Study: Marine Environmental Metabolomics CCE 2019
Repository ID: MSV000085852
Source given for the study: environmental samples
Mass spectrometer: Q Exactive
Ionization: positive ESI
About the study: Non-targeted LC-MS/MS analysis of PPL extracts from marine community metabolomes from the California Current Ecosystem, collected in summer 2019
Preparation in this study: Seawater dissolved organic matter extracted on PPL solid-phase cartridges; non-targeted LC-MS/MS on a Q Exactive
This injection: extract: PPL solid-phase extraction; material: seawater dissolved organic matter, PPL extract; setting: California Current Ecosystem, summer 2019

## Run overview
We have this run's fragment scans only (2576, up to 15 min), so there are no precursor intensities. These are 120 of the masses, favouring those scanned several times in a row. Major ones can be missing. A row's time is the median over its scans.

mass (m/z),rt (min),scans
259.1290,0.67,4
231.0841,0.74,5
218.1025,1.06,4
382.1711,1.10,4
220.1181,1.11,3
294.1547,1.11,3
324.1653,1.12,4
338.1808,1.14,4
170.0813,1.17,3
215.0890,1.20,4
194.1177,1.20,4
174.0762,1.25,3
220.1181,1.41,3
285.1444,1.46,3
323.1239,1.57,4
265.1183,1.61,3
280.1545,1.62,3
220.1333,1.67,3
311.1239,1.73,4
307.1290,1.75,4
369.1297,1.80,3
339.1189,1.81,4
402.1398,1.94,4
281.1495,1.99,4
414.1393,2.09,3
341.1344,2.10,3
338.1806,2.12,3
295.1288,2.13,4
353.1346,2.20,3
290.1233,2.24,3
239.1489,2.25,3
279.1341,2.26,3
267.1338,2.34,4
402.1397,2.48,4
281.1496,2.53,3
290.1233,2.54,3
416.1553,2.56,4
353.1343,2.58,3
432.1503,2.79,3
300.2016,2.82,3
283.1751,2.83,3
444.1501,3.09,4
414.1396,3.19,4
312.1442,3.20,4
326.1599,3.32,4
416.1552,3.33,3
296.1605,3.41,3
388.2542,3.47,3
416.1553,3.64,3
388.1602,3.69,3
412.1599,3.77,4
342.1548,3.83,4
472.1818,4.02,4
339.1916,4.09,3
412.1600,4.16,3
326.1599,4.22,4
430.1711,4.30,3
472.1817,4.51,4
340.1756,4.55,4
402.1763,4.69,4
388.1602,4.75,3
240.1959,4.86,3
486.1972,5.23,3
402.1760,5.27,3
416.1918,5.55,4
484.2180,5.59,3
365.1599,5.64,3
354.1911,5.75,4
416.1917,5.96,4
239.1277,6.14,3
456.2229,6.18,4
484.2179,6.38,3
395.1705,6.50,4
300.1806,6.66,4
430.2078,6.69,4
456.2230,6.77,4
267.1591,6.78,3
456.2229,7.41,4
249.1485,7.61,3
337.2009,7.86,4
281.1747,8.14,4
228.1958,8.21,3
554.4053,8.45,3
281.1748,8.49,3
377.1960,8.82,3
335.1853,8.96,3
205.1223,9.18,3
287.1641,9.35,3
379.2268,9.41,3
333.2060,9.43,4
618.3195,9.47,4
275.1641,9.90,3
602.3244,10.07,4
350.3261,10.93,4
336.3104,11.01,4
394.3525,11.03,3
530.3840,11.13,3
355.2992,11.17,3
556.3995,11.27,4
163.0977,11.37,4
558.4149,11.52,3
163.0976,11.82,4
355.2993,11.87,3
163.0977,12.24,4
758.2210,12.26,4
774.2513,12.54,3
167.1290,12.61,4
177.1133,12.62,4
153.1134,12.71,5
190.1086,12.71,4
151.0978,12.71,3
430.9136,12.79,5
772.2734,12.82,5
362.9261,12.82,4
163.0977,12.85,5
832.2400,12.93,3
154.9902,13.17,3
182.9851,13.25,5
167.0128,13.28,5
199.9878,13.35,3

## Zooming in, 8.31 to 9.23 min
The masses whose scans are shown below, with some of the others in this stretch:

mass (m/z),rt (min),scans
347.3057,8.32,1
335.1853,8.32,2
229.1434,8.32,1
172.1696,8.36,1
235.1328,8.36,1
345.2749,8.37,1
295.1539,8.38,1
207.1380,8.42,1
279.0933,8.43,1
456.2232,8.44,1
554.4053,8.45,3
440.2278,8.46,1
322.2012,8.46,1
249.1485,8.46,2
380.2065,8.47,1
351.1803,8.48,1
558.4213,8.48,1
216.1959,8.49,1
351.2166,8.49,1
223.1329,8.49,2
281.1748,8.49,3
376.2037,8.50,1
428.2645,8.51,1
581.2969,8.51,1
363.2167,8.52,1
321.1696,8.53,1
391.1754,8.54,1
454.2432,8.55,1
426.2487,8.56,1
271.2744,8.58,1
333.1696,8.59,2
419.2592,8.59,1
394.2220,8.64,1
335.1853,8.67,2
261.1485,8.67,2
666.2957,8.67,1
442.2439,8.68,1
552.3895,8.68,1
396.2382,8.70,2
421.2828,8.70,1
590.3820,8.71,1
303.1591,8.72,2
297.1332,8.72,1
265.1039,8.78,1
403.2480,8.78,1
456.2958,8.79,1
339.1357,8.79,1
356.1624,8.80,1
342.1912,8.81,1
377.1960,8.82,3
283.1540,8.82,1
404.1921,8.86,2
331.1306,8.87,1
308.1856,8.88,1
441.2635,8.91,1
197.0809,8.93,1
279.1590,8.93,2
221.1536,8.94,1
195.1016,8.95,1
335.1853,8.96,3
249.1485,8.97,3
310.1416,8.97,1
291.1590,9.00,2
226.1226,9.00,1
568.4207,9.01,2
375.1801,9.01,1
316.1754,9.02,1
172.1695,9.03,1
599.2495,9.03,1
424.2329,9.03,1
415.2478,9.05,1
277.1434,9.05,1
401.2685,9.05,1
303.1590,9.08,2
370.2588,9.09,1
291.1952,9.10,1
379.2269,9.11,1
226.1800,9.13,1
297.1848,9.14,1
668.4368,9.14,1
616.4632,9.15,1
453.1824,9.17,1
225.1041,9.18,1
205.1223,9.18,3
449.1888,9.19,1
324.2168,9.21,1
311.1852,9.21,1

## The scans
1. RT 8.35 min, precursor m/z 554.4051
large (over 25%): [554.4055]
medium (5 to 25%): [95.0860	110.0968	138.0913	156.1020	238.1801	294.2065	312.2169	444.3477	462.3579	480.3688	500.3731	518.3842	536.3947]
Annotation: Likely formula C31H55NO7 ([M+H]+, ion C31H56NO7+).
Peak assignments: 95.0860: C7H11+ | 110.0968: C7H12N+ | 138.0913: C8H12NO+ | 156.1020: C8H14NO2+ | 238.1801: C14H24NO2+ | 294.2065: C17H28NO3+ | 312.2169: C17H30NO4+ | 444.3477: C28H46NO3+ | 462.3579: C28H48NO4+ (loss of C3H8O3) | 480.3688: C28H50NO5+ (loss of C3H6O2) | 518.3842: C31H52NO5+ (loss of 2 H2O) | 536.3947: C31H54NO6+ (loss of H2O) | 554.4055: C31H56NO7+ precursor

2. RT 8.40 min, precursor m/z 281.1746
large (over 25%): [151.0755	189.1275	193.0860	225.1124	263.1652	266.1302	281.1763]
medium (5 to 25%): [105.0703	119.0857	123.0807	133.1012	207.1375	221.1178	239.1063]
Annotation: Likely formula C16H24O4 ([M+H]+, ion C16H25O4+).
Peak assignments: 105.0703: C8H9+ (loss of C8H16O4) | 119.0857: C9H11+ (loss of C7H14O4) | 123.0807: C8H11O+ (loss of C8H14O3) | 151.0755: C9H11O2+ (loss of C7H14O2) | 189.1275: C13H17O+ (loss of C3H8O3) | 193.0860: C11H13O3+ (loss of C5H12O) | 221.1178: C13H17O3+ (loss of C3H8O) | 225.1124: C12H17O4+ (loss of C4H8) | 263.1652: C16H23O3+ (loss of H2O) | 281.1763: C16H25O4+ precursor

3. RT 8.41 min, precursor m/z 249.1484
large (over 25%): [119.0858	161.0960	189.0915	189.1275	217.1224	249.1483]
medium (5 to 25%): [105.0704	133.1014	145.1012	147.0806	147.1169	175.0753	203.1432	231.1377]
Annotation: The ion is C15H21O3+.
Peak assignments: 105.0704: C8H9+ (loss of C7H12O3) | 119.0858: C9H11+ (loss of C6H10O3) | 147.0806: C10H11O+ (loss of C5H10O2) | 147.1169: C11H15+ (loss of C4H6O3) | 161.0960: C11H13O+ (loss of C4H8O2) | 175.0753: C11H11O2+ (loss of C4H10O) | 189.0915: C12H13O2+ (loss of C3H8O) | 189.1275: C13H17O+ (loss of C2H4O2) | 203.1432: C14H19O+ (loss of CH2O2) | 217.1224: C14H17O2+ (loss of CH4O) | 249.1483: C15H21O3+ precursor

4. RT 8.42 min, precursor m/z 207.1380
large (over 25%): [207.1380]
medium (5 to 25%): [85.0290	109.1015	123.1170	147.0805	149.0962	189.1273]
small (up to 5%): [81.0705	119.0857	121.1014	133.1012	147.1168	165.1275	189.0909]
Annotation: The ion is C13H19O2+.
Peak assignments: 81.0705: C6H9+ (loss of C7H10O2) | 85.0290: C4H5O2+ (loss of C9H14) | 109.1015: C8H13+ (loss of C5H6O2) | 119.0857: C9H11+ (loss of C4H8O2) | 121.1014: C9H13+ (loss of C4H6O2) | 123.1170: C9H15+ (loss of C4H4O2) | 147.0805: C10H11O+ (loss of C3H8O) | 147.1168: C11H15+ (loss of C2H4O2) | 149.0962: C10H13O+ (loss of C3H6O) | 165.1275: C11H17O+ (loss of C2H2O) | 189.1273: C13H17O+ (loss of H2O) | 207.1380: C13H19O2+ precursor

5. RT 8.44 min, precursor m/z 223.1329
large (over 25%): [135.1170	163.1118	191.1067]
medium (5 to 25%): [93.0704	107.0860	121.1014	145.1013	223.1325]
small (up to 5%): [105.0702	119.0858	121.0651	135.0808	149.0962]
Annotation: The ion is C13H19O3+.
Peak assignments: 93.0704: C7H9+ (loss of C6H10O3) | 107.0860: C8H11+ (loss of C5H8O3) | 119.0858: C9H11+ (loss of C4H8O3) | 121.1014: C9H13+ (loss of C4H6O3) | 135.1170: C10H15+ (loss of C3H4O3) | 163.1118: C11H15O+ (loss of C2H4O2) | 191.1067: C12H15O2+ (loss of CH4O) | 223.1325: C13H19O3+ precursor

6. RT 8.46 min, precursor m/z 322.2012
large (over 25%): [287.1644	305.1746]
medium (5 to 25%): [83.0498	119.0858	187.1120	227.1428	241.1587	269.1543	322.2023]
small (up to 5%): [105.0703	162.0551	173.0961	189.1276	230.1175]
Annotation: Likely formula C18H24O4 ([M+NH4]+, ion C18H28NO4+).
Ranked candidates for C18H24O4 [M+NH4]+: CC1=CC(=O)C(C)(CCC(=O)O)C2C3CC4CC12CC4(C)O3 0.14 | CC(C=CC1(O)C(C)=C(C2CC2)C(=O)CC1(C)C)=CC(=O)O 0.13 | C=CCC1=C(C)C(O)(C=CC(C)=CC(=O)O)C(C)(C)CC1=O 0.06 | CC12CCC34CC3(CC(=O)O)C(=O)CCC4C1(C)CCC2=O 0.06 | not listed 0.61
Peak assignments: 83.0498: C5H7O+ | 105.0703: C8H9+ | 119.0858: C9H11+ | 162.0551: C9H8NO2+ (loss of C9H20O2) | 173.0961: C12H13O+ (loss of C6H15NO3) | 187.1120: C13H15O+ (loss of C5H13NO3) | 189.1276: C13H17O+ (loss of C5H11NO3) | 241.1587: C17H21O+ | 269.1543: C18H21O2+ (loss of 2 H2O + NH3) | 287.1644: C18H23O3+ (loss of H2O + NH3) | 322.2023: C18H28NO4+ precursor

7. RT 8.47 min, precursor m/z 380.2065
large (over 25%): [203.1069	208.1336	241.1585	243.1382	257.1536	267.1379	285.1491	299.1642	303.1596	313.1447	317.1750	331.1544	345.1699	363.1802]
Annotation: The ion is C20H30NO6+.
Peak assignments: 203.1069: C13H15O2+ (loss of C7H15NO4) | 208.1336: C12H18NO2+ (loss of C8H12O4) | 241.1585: C17H21O+ (loss of C3H9NO5) | 243.1382: C16H19O2+ (loss of C4H11NO4) | 257.1536: C17H21O2+ (loss of C3H9NO4) | 267.1379: C18H19O2+ | 285.1491: C18H21O3+ | 299.1642: C19H23O3+ | 303.1596: C18H23O4+ (loss of C2H7NO2) | 313.1447: C19H21O4+ | 317.1750: C19H25O4+ (loss of CH5NO2) | 331.1544: C19H23O5+ | 345.1699: C20H25O5+ (loss of H2O + NH3) | 363.1802: C20H27O6+ (loss of NH3)

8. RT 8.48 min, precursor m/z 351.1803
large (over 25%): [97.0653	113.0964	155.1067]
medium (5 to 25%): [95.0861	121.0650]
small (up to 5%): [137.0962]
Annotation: The ion is C19H27O6+.
Peak assignments: 95.0861: C7H11+ | 97.0653: C6H9O+ | 113.0964: C7H13O+ | 121.0650: C8H9O+ | 137.0962: C9H13O+ | 155.1067: C9H15O2+ (loss of C10H12O4)

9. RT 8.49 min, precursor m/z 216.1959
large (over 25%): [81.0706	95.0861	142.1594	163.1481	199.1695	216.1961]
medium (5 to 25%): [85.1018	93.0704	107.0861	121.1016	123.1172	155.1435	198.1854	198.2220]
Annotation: The ion is C12H26NO2+.
Peak assignments: 81.0706: C6H9+ | 85.1018: C6H13+ (loss of C6H13NO2) | 93.0704: C7H9+ | 95.0861: C7H11+ | 107.0861: C8H11+ | 121.1016: C9H13+ | 123.1172: C9H15+ | 142.1594: C9H20N+ (loss of C3H6O2) | 155.1435: C10H19O+ (loss of C2H7NO) | 163.1481: C12H19+ (loss of 2 H2O + NH3) | 198.1854: C12H24NO+ (loss of H2O) | 199.1695: C12H23O2+ (loss of NH3) | 216.1961: C12H26NO2+ precursor

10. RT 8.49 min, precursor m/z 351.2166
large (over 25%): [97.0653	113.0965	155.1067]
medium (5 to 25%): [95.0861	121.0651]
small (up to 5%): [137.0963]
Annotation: The ion is C20H31O5+.
Peak assignments: 95.0861: C7H11+ | 97.0653: C6H9O+ | 113.0965: C7H13O+ | 121.0651: C8H9O+ | 137.0963: C9H13O+ | 155.1067: C9H15O2+ (loss of C11H16O3)

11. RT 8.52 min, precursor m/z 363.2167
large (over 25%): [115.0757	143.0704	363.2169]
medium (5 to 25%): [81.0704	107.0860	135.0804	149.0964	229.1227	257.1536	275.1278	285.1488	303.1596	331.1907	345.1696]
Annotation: The ion is C21H31O5+.
Peak assignments: 81.0704: C6H9+ | 107.0860: C8H11+ | 115.0757: C6H11O2+ | 135.0804: C9H11O+ | 143.0704: C7H11O3+ | 149.0964: C10H13O+ | 229.1227: C15H17O2+ (loss of C6H14O3) | 257.1536: C17H21O2+ (loss of C4H10O3) | 275.1278: C16H19O4+ (loss of C5H12O) | 285.1488: C18H21O3+ | 303.1596: C18H23O4+ (loss of C3H8O) | 331.1907: C20H27O4+ (loss of CH4O) | 363.2169: C21H31O5+ precursor

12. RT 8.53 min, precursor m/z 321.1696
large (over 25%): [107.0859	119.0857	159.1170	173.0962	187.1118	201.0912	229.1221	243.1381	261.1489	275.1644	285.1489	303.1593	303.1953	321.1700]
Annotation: The ion is C18H25O5+.
Peak assignments: 107.0859: C8H11+ | 119.0857: C9H11+ | 159.1170: C12H15+ (loss of C6H10O5) | 173.0962: C12H13O+ (loss of C6H12O4) | 187.1118: C13H15O+ (loss of C5H10O4) | 201.0912: C13H13O2+ (loss of C5H12O3) | 229.1221: C15H17O2+ (loss of C3H8O3) | 243.1381: C16H19O2+ (loss of C2H6O3) | 261.1489: C16H21O3+ (loss of C2H4O2) | 275.1644: C17H23O3+ (loss of CH2O2) | 285.1489: C18H21O3+ (loss of 2 H2O) | 303.1593: C18H23O4+ (loss of H2O) | 321.1700: C18H25O5+ precursor

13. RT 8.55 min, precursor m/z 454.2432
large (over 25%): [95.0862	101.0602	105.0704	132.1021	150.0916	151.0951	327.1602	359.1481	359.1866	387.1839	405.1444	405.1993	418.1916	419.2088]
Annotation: The ion is C23H36NO8+.
Peak assignments: 95.0862: C7H11+ | 101.0602: C5H9O2+ | 105.0704: C8H9+ | 150.0916: C9H12NO+ | 327.1602: C20H23O4+ | 359.1866: C21H27O5+ | 419.2088: C23H31O7+ (loss of H2O + NH3)

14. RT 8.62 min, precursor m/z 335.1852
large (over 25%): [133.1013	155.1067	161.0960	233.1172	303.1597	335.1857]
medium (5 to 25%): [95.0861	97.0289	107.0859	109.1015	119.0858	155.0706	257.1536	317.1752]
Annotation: The ion is C19H27O5+.
Peak assignments: 95.0861: C7H11+ | 97.0289: C5H5O2+ | 107.0859: C8H11+ | 109.1015: C8H13+ | 119.0858: C9H11+ | 155.0706: C8H11O3+ (loss of C11H16O2) | 155.1067: C9H15O2+ (loss of C10H12O3) | 161.0960: C11H13O+ (loss of C8H14O4) | 233.1172: C14H17O3+ (loss of C5H10O2) | 257.1536: C17H21O2+ (loss of C2H6O3) | 303.1597: C18H23O4+ (loss of CH4O) | 317.1752: C19H25O4+ (loss of H2O) | 335.1857: C19H27O5+ precursor

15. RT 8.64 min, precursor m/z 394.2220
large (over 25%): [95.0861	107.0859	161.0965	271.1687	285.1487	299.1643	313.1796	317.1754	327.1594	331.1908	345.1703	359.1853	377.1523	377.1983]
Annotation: Likely formula C21H28O6 ([M+NH4]+, ion C21H32NO6+).
Peak assignments: 95.0861: C7H11+ | 107.0859: C8H11+ | 161.0965: C11H13O+ | 285.1487: C18H21O3+ | 299.1643: C19H23O3+ | 317.1754: C19H25O4+ (loss of C2H7NO2) | 327.1594: C20H23O4+ | 331.1908: C20H27O4+ (loss of CH5NO2) | 345.1703: C20H25O5+ | 359.1853: C21H27O5+ (loss of H2O + NH3) | 377.1983: C21H29O6+ (loss of NH3)

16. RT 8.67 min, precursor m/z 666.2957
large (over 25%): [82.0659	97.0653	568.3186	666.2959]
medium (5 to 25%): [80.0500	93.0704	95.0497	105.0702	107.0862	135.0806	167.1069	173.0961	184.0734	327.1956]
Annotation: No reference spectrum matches. No formula scored well. Low-mass fragments fit 135.0806 C9H11O+, 107.0862 C8H11+, 105.0702 C8H9+, 97.0653 C6H9O+, 95.0497 C6H7O+, 93.0704 C7H9+, 82.0659 C5H8N+, 80.0500 C5H6N+.

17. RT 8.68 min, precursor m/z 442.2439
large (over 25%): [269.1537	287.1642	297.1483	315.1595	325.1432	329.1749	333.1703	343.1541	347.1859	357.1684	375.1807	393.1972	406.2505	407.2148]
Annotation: Likely formula C22H32O8 ([M+NH4]+, ion C22H36NO8+).
Peak assignments: 315.1595: C19H23O4+ | 329.1749: C20H25O4+ | 333.1703: C19H25O5+ | 343.1541: C20H23O5+ | 347.1859: C20H27O5+ | 375.1807: C21H27O6+

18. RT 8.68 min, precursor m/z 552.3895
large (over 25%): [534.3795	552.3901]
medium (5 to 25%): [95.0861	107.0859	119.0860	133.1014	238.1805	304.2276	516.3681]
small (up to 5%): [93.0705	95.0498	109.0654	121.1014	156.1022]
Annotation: The ion is C31H54NO7+.
Peak assignments: 93.0705: C7H9+ | 95.0498: C6H7O+ | 95.0861: C7H11+ | 107.0859: C8H11+ | 109.0654: C7H9O+ | 119.0860: C9H11+ | 121.1014: C9H13+ | 156.1022: C8H14NO2+ | 238.1805: C14H24NO2+ | 304.2276: C19H30NO2+ | 516.3681: C31H50NO5+ (loss of 2 H2O) | 534.3795: C31H52NO6+ (loss of H2O) | 552.3901: C31H54NO7+ precursor

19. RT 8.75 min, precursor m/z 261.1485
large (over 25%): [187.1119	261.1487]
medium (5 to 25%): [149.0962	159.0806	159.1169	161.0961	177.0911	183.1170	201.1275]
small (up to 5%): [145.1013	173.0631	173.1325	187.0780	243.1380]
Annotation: The ion is C16H21O3+.
Peak assignments: 149.0962: C10H13O+ (loss of C6H8O2) | 159.0806: C11H11O+ (loss of C5H10O2) | 159.1169: C12H15+ (loss of C4H6O3) | 161.0961: C11H13O+ (loss of C5H8O2) | 173.1325: C13H17+ (loss of C3H4O3) | 177.0911: C11H13O2+ (loss of C5H8O) | 183.1170: C14H15+ (loss of C2H6O3) | 187.1119: C13H15O+ (loss of C3H6O2) | 201.1275: C14H17O+ (loss of C2H4O2) | 243.1380: C16H19O2+ (loss of H2O) | 261.1487: C16H21O3+ precursor

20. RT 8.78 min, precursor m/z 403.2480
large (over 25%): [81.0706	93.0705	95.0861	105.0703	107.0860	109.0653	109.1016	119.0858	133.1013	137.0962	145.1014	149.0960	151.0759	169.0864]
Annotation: The ion is C24H35O5+.
Peak assignments: 81.0706: C6H9+ | 93.0705: C7H9+ | 95.0861: C7H11+ | 105.0703: C8H9+ | 107.0860: C8H11+ | 109.0653: C7H9O+ | 109.1016: C8H13+ | 119.0858: C9H11+ | 137.0962: C9H13O+ | 149.0960: C10H13O+ | 151.0759: C9H11O2+ | 169.0864: C9H13O3+

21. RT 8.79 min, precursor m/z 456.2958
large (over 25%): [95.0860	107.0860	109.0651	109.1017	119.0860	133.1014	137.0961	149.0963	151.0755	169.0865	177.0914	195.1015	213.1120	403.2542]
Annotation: Likely formula C24H38O7 ([M+NH4]+, ion C24H42NO7+).
Peak assignments: 95.0860: C7H11+ | 107.0860: C8H11+ | 109.0651: C7H9O+ | 109.1017: C8H13+ | 119.0860: C9H11+ | 137.0961: C9H13O+ | 149.0963: C10H13O+ | 151.0755: C9H11O2+ | 169.0865: C9H13O3+ | 177.0914: C11H13O2+ | 195.1015: C11H15O3+ | 213.1120: C11H17O4+

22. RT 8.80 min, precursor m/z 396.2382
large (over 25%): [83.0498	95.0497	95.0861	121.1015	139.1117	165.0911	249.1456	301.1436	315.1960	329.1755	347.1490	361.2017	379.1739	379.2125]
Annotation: The ion is C21H34NO6+.
Peak assignments: 83.0498: C5H7O+ | 95.0497: C6H7O+ | 95.0861: C7H11+ | 121.1015: C9H13+ | 139.1117: C9H15O+ | 165.0911: C10H13O2+ | 301.1436: C18H21O4+ | 315.1960: C20H27O3+ | 329.1755: C20H25O4+ | 361.2017: C21H29O5+ (loss of H2O + NH3) | 379.2125: C21H31O6+ (loss of NH3)

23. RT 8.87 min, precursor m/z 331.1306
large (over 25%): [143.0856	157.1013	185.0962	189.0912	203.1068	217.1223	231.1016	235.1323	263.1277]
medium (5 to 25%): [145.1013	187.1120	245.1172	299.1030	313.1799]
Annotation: Tentative composition C16H24ClO5+.
Peak assignments: 143.0856: C11H11+ | 157.1013: C12H13+ | 185.0962: C13H13O+ | 187.1120: C13H15O+ | 203.1068: C13H15O2+ | 217.1223: C14H17O2+ | 231.1016: C14H15O3+ | 245.1172: C15H17O3+ | 263.1277: C15H19O4+

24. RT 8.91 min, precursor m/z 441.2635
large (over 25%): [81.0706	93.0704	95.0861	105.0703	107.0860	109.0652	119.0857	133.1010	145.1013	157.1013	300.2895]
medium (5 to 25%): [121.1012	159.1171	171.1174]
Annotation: Tentative composition C27H37O5+.
Ranked candidates for C27H36O5 [M+H]+: COC(=O)C1(C)CCCC2(C)C1CCC13C=C(C(C)C)C(CC21)C1C(=O)C2OC2C(=O)C13 0.10 | COC1(C)C=C(C)C(C(C)=CC=CC=CC=CC2(C)C3OC(=O)C2(C)C(=O)C3C)OC1C 0.03 | not listed 0.87
Peak assignments: 81.0706: C6H9+ | 93.0704: C7H9+ | 95.0861: C7H11+ | 105.0703: C8H9+ | 107.0860: C8H11+ | 109.0652: C7H9O+ | 119.0857: C9H11+ | 121.1012: C9H13+ | 157.1013: C12H13+ | 159.1171: C12H15+ | 171.1174: C13H15+

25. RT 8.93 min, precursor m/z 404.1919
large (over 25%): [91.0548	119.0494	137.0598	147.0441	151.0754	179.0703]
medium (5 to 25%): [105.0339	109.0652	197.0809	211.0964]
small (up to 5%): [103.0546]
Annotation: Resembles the [M+NH4]+ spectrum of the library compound (COc1c(CCC(=O)O)cccc1OC1OC(CO)C(O)C(O)C1O, m/z 376.1602); the precursor differs by +C2H4. Formula C18H26O9, [M+NH4]+. The link is tentative.
Peak assignments: 91.0548: C7H7+ | 103.0546: C8H7+ | 109.0652: C7H9O+ | 119.0494: C8H7O+ | 137.0598: C8H9O2+ | 151.0754: C9H11O2+ | 179.0703: C10H11O3+ | 197.0809: C10H13O4+

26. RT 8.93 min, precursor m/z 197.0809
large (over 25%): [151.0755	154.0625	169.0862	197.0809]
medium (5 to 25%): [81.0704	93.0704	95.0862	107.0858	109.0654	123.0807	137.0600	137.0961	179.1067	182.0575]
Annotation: Likely formula C10H12O4 ([M+H]+, ion C10H13O4+).
Ranked candidates for C10H12O4 [M+H]+: 2,6-dimethoxy-3,5-dimethylcyclohexa-2,5-diene-1,4-dione, COC1=C(C)C(=O)C(C)=C(OC)C1=O 0.07 | Aurantiogliocladin, COC1=C(OC)C(=O)C(C)=C(C)C1=O 0.05 | 4,5-dimethoxy-3,6-dimethylcyclohexa-3,5-diene-1,2-dione, COC1=C(C)C(=O)C(=O)C(C)=C1OC 0.04 | not listed 0.84
Peak assignments: 81.0704: C6H9+ (loss of C4H4O4) | 93.0704: C7H9+ (loss of C3H4O4) | 95.0862: C7H11+ (loss of C3H2O4) | 107.0858: C8H11+ (loss of C2H2O4) | 109.0654: C7H9O+ (loss of C3H4O3) | 123.0807: C8H11O+ (loss of C2H2O3) | 137.0600: C8H9O2+ (loss of C2H4O2) | 151.0755: C9H11O2+ (loss of CH2O2) | 154.0625: C8H10O3+• | 169.0862: C9H13O3+ (loss of CO) | 182.0575: C9H10O4+• | 197.0809: C10H13O4+ precursor

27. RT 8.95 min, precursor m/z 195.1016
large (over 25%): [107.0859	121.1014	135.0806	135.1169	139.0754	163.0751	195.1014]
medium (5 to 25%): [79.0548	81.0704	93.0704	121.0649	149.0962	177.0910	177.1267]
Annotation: The ion is C11H15O3+.
Peak assignments: 79.0548: C6H7+ (loss of C5H8O3) | 81.0704: C6H9+ (loss of C5H6O3) | 93.0704: C7H9+ (loss of C4H6O3) | 107.0859: C8H11+ (loss of C3H4O3) | 121.0649: C8H9O+ (loss of C3H6O2) | 121.1014: C9H13+ (loss of C2H2O3) | 135.0806: C9H11O+ (loss of C2H4O2) | 139.0754: C8H11O2+ (loss of C3H4O) | 149.0962: C10H13O+ (loss of CH2O2) | 163.0751: C10H11O2+ (loss of CH4O) | 177.0910: C11H13O2+ (loss of H2O) | 195.1014: C11H15O3+ precursor

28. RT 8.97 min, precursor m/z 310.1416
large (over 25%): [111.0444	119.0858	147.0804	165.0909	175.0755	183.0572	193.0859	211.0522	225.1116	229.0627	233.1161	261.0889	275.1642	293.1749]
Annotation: Likely calcium adduct ion: CaC11H25N3O3Na+.

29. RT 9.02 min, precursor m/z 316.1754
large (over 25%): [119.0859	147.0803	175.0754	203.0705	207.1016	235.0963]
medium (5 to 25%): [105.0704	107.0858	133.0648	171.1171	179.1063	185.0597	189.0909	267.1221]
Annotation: Likely formula C15H22O6 ([M+NH4]+, ion C15H26NO6+).
Peak assignments: 105.0704: C8H9+ | 107.0858: C8H11+ | 119.0859: C9H11+ (loss of C6H15NO6) | 133.0648: C9H9O+ | 147.0803: C10H11O+ | 171.1171: C13H15+ | 179.1063: C11H15O2+ (loss of C4H11NO4) | 185.0597: C12H9O2+ | 189.0909: C12H13O2+ | 203.0705: C12H11O3+ | 207.1016: C12H15O3+ | 235.0963: C13H15O4+

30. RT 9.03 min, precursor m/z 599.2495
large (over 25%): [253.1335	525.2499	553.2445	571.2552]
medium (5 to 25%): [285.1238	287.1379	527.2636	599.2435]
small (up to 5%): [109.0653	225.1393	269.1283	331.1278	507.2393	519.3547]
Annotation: The ion is C33H35N4O7+. Likely class: Tetrapyrroles and derivatives.
Peak assignments: 109.0653: C7H9O+ | 253.1335: C16H17N2O+ | 285.1238: C16H17N2O3+ | 525.2499: C31H33N4O4+ (loss of C2H2O3) | 553.2445: C32H33N4O5+ (loss of CH2O2) | 571.2552: C32H35N4O6+ (loss of CO)

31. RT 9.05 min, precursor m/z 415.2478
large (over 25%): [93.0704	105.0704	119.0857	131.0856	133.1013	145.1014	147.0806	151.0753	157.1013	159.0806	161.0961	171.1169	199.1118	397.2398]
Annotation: The ion is C25H35O5+.
Peak assignments: 93.0704: C7H9+ | 105.0704: C8H9+ | 119.0857: C9H11+ | 131.0856: C10H11+ | 147.0806: C10H11O+ | 151.0753: C9H11O2+ | 157.1013: C12H13+ | 159.0806: C11H11O+ | 161.0961: C11H13O+ | 171.1169: C13H15+ | 199.1118: C14H15O+ | 397.2398: C25H33O4+ (loss of H2O)

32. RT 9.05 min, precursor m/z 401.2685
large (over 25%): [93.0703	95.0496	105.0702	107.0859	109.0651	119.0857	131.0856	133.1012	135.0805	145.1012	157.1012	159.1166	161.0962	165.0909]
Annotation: Level 3: related to the [M+H-H2O]+ ion of terpestacin, CC1=CCC2(C)C(=O)C(O)=C(C(C)CO)C2CC=C(C)C(O)CCC(C)=CCC1, with +O (+15.9949 Da). That gives C25H37O4+. Treat the relationship as a lead only.
Peak assignments: 93.0703: C7H9+ | 95.0496: C6H7O+ | 105.0702: C8H9+ | 107.0859: C8H11+ | 109.0651: C7H9O+ | 119.0857: C9H11+ | 131.0856: C10H11+ | 135.0805: C9H11O+ | 157.1012: C12H13+ | 159.1166: C12H15+ | 161.0962: C11H13O+ | 165.0909: C10H13O2+

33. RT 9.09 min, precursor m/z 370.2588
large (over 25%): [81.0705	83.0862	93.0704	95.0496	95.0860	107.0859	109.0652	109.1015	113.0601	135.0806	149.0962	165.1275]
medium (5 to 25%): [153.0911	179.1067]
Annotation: The ion is C20H36NO5+.
Peak assignments: 81.0705: C6H9+ | 83.0862: C6H11+ | 93.0704: C7H9+ | 95.0496: C6H7O+ | 95.0860: C7H11+ | 107.0859: C8H11+ | 109.0652: C7H9O+ | 109.1015: C8H13+ | 113.0601: C6H9O2+ | 135.0806: C9H11O+ | 149.0962: C10H13O+ | 153.0911: C9H13O2+ | 165.1275: C11H17O+ | 179.1067: C11H15O2+ (loss of C9H21NO3)

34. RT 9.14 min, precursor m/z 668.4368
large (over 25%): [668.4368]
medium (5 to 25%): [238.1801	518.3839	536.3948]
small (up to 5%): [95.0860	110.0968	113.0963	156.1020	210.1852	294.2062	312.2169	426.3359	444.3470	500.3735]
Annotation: Tentative composition C36H62NO10+.
Peak assignments: 95.0860: C7H11+ | 110.0968: C7H12N+ | 113.0963: C7H13O+ | 156.1020: C8H14NO2+ | 210.1852: C13H24NO+ | 238.1801: C14H24NO2+ | 312.2169: C17H30NO4+ | 444.3470: C28H46NO3+ | 500.3735: C31H50NO4+ (loss of C5H12O6) | 536.3948: C31H54NO6+ (loss of C5H8O4) | 668.4368: C36H62NO10+ precursor

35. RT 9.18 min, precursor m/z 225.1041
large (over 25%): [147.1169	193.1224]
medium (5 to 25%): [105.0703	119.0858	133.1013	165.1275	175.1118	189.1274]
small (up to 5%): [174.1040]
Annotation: Tentative composition C13H18ClO+.
Peak assignments: 105.0703: C8H9+ (loss of C5H9ClO) | 119.0858: C9H11+ (loss of C4H7ClO) | 147.1169: C11H15+ (loss of C2H3ClO) | 165.1275: C11H17O+ (loss of C2HCl) | 175.1118: C12H15O+ (loss of CH3Cl) | 189.1274: C13H17O+ (loss of HCl)

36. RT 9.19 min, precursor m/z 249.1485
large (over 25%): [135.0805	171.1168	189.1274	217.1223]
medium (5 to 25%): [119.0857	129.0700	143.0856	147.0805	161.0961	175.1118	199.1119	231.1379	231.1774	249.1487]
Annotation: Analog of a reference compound (CC1C(=O)OC2C1CCC1(C)C(=O)C(=O)C(O)C(C)C21); mass difference -31.9898, -O2. Ion C15H21O3+, neutral C15H20O3. The formula is firmer than the structure.
Peak assignments: 119.0857: C9H11+ (loss of C6H10O3) | 129.0700: C10H9+ (loss of C5H12O3) | 135.0805: C9H11O+ (loss of C6H10O2) | 143.0856: C11H11+ (loss of C4H10O3) | 147.0805: C10H11O+ (loss of C5H10O2) | 161.0961: C11H13O+ (loss of C4H8O2) | 171.1168: C13H15+ (loss of C2H6O3) | 175.1118: C12H15O+ (loss of C3H6O2) | 189.1274: C13H17O+ (loss of C2H4O2) | 199.1119: C14H15O+ | 217.1223: C14H17O2+ (loss of CH4O) | 231.1379: C15H19O2+ (loss of H2O) | 249.1487: C15H21O3+ precursor

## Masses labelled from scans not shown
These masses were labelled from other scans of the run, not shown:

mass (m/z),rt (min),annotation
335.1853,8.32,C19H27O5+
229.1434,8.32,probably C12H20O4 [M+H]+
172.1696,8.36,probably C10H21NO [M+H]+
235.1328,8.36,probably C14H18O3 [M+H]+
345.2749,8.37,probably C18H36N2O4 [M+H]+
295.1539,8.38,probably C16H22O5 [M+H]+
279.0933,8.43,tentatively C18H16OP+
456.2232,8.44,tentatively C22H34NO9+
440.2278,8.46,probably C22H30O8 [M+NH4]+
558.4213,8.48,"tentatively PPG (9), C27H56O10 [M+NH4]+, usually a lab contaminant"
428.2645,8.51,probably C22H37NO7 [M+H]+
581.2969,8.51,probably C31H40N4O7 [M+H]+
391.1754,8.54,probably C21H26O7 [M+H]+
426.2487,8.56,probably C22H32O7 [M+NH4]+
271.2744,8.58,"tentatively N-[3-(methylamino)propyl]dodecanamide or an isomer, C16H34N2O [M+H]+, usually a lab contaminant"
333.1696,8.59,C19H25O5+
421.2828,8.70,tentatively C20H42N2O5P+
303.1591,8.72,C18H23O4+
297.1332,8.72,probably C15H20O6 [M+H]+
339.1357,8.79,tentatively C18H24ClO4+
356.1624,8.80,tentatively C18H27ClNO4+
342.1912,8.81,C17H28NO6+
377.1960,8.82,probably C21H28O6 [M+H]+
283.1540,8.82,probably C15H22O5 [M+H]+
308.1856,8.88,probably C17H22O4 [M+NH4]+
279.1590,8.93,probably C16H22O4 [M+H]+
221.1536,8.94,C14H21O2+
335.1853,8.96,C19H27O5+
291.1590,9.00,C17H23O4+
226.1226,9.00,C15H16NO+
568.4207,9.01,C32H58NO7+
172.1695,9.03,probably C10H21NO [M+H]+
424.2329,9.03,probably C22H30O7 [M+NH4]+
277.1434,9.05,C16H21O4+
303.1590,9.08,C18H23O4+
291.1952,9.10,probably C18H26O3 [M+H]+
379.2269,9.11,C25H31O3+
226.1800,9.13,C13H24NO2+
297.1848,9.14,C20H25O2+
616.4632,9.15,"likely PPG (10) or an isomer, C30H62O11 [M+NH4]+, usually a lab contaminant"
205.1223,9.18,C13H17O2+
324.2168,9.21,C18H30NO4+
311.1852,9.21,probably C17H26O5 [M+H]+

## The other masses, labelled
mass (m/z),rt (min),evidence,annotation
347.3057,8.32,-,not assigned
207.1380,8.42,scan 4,C13H19O2+
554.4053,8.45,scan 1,probably C31H55NO7 [M+H]+
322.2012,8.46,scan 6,probably C18H24O4 [M+NH4]+
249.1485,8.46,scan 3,C15H21O3+
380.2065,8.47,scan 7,C20H30NO6+
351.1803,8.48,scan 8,C19H27O6+
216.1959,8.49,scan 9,C12H26NO2+
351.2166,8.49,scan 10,C20H31O5+
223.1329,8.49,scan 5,C13H19O3+
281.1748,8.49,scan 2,probably C16H24O4 [M+H]+
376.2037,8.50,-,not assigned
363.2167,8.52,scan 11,C21H31O5+
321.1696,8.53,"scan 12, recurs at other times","C18H25O5+ (perhaps background, or a peak's tail)"
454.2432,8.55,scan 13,C23H36NO8+
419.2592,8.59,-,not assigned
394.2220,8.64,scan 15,probably C21H28O6 [M+NH4]+
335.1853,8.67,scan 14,C19H27O5+
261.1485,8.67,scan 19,C16H21O3+
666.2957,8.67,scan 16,not assigned
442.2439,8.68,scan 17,probably C22H32O8 [M+NH4]+
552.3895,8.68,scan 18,C31H54NO7+
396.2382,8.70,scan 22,C21H34NO6+
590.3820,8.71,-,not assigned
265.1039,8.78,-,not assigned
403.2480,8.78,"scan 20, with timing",probably [M+H-2H2O]+ of the molecule that gives 456.2958 (C24H38O7)
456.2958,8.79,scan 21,probably C24H38O7 [M+NH4]+
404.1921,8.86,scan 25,probably C18H26O9 [M+NH4]+
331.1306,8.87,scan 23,tentatively C16H24ClO5+
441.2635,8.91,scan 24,tentatively C27H37O5+
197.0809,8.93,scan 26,probably C10H12O4 [M+H]+
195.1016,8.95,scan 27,C11H15O3+
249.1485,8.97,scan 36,C15H21O3+
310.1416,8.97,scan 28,probably a calcium adduct ion
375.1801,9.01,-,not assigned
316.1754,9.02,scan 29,probably C15H22O6 [M+NH4]+
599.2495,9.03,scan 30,C33H35N4O7+
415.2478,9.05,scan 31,C25H35O5+
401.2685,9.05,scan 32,C25H37O4+
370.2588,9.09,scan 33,C20H36NO5+
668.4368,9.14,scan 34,tentatively C36H62NO10+
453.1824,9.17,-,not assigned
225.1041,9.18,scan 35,tentatively C13H18ClO+
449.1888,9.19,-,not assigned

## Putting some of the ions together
- At 8.79 min, 2 masses probably come from one molecule, C24H38O7: 456.2958 [M+NH4]+ and 403.2480 [M+H-2H2O]+.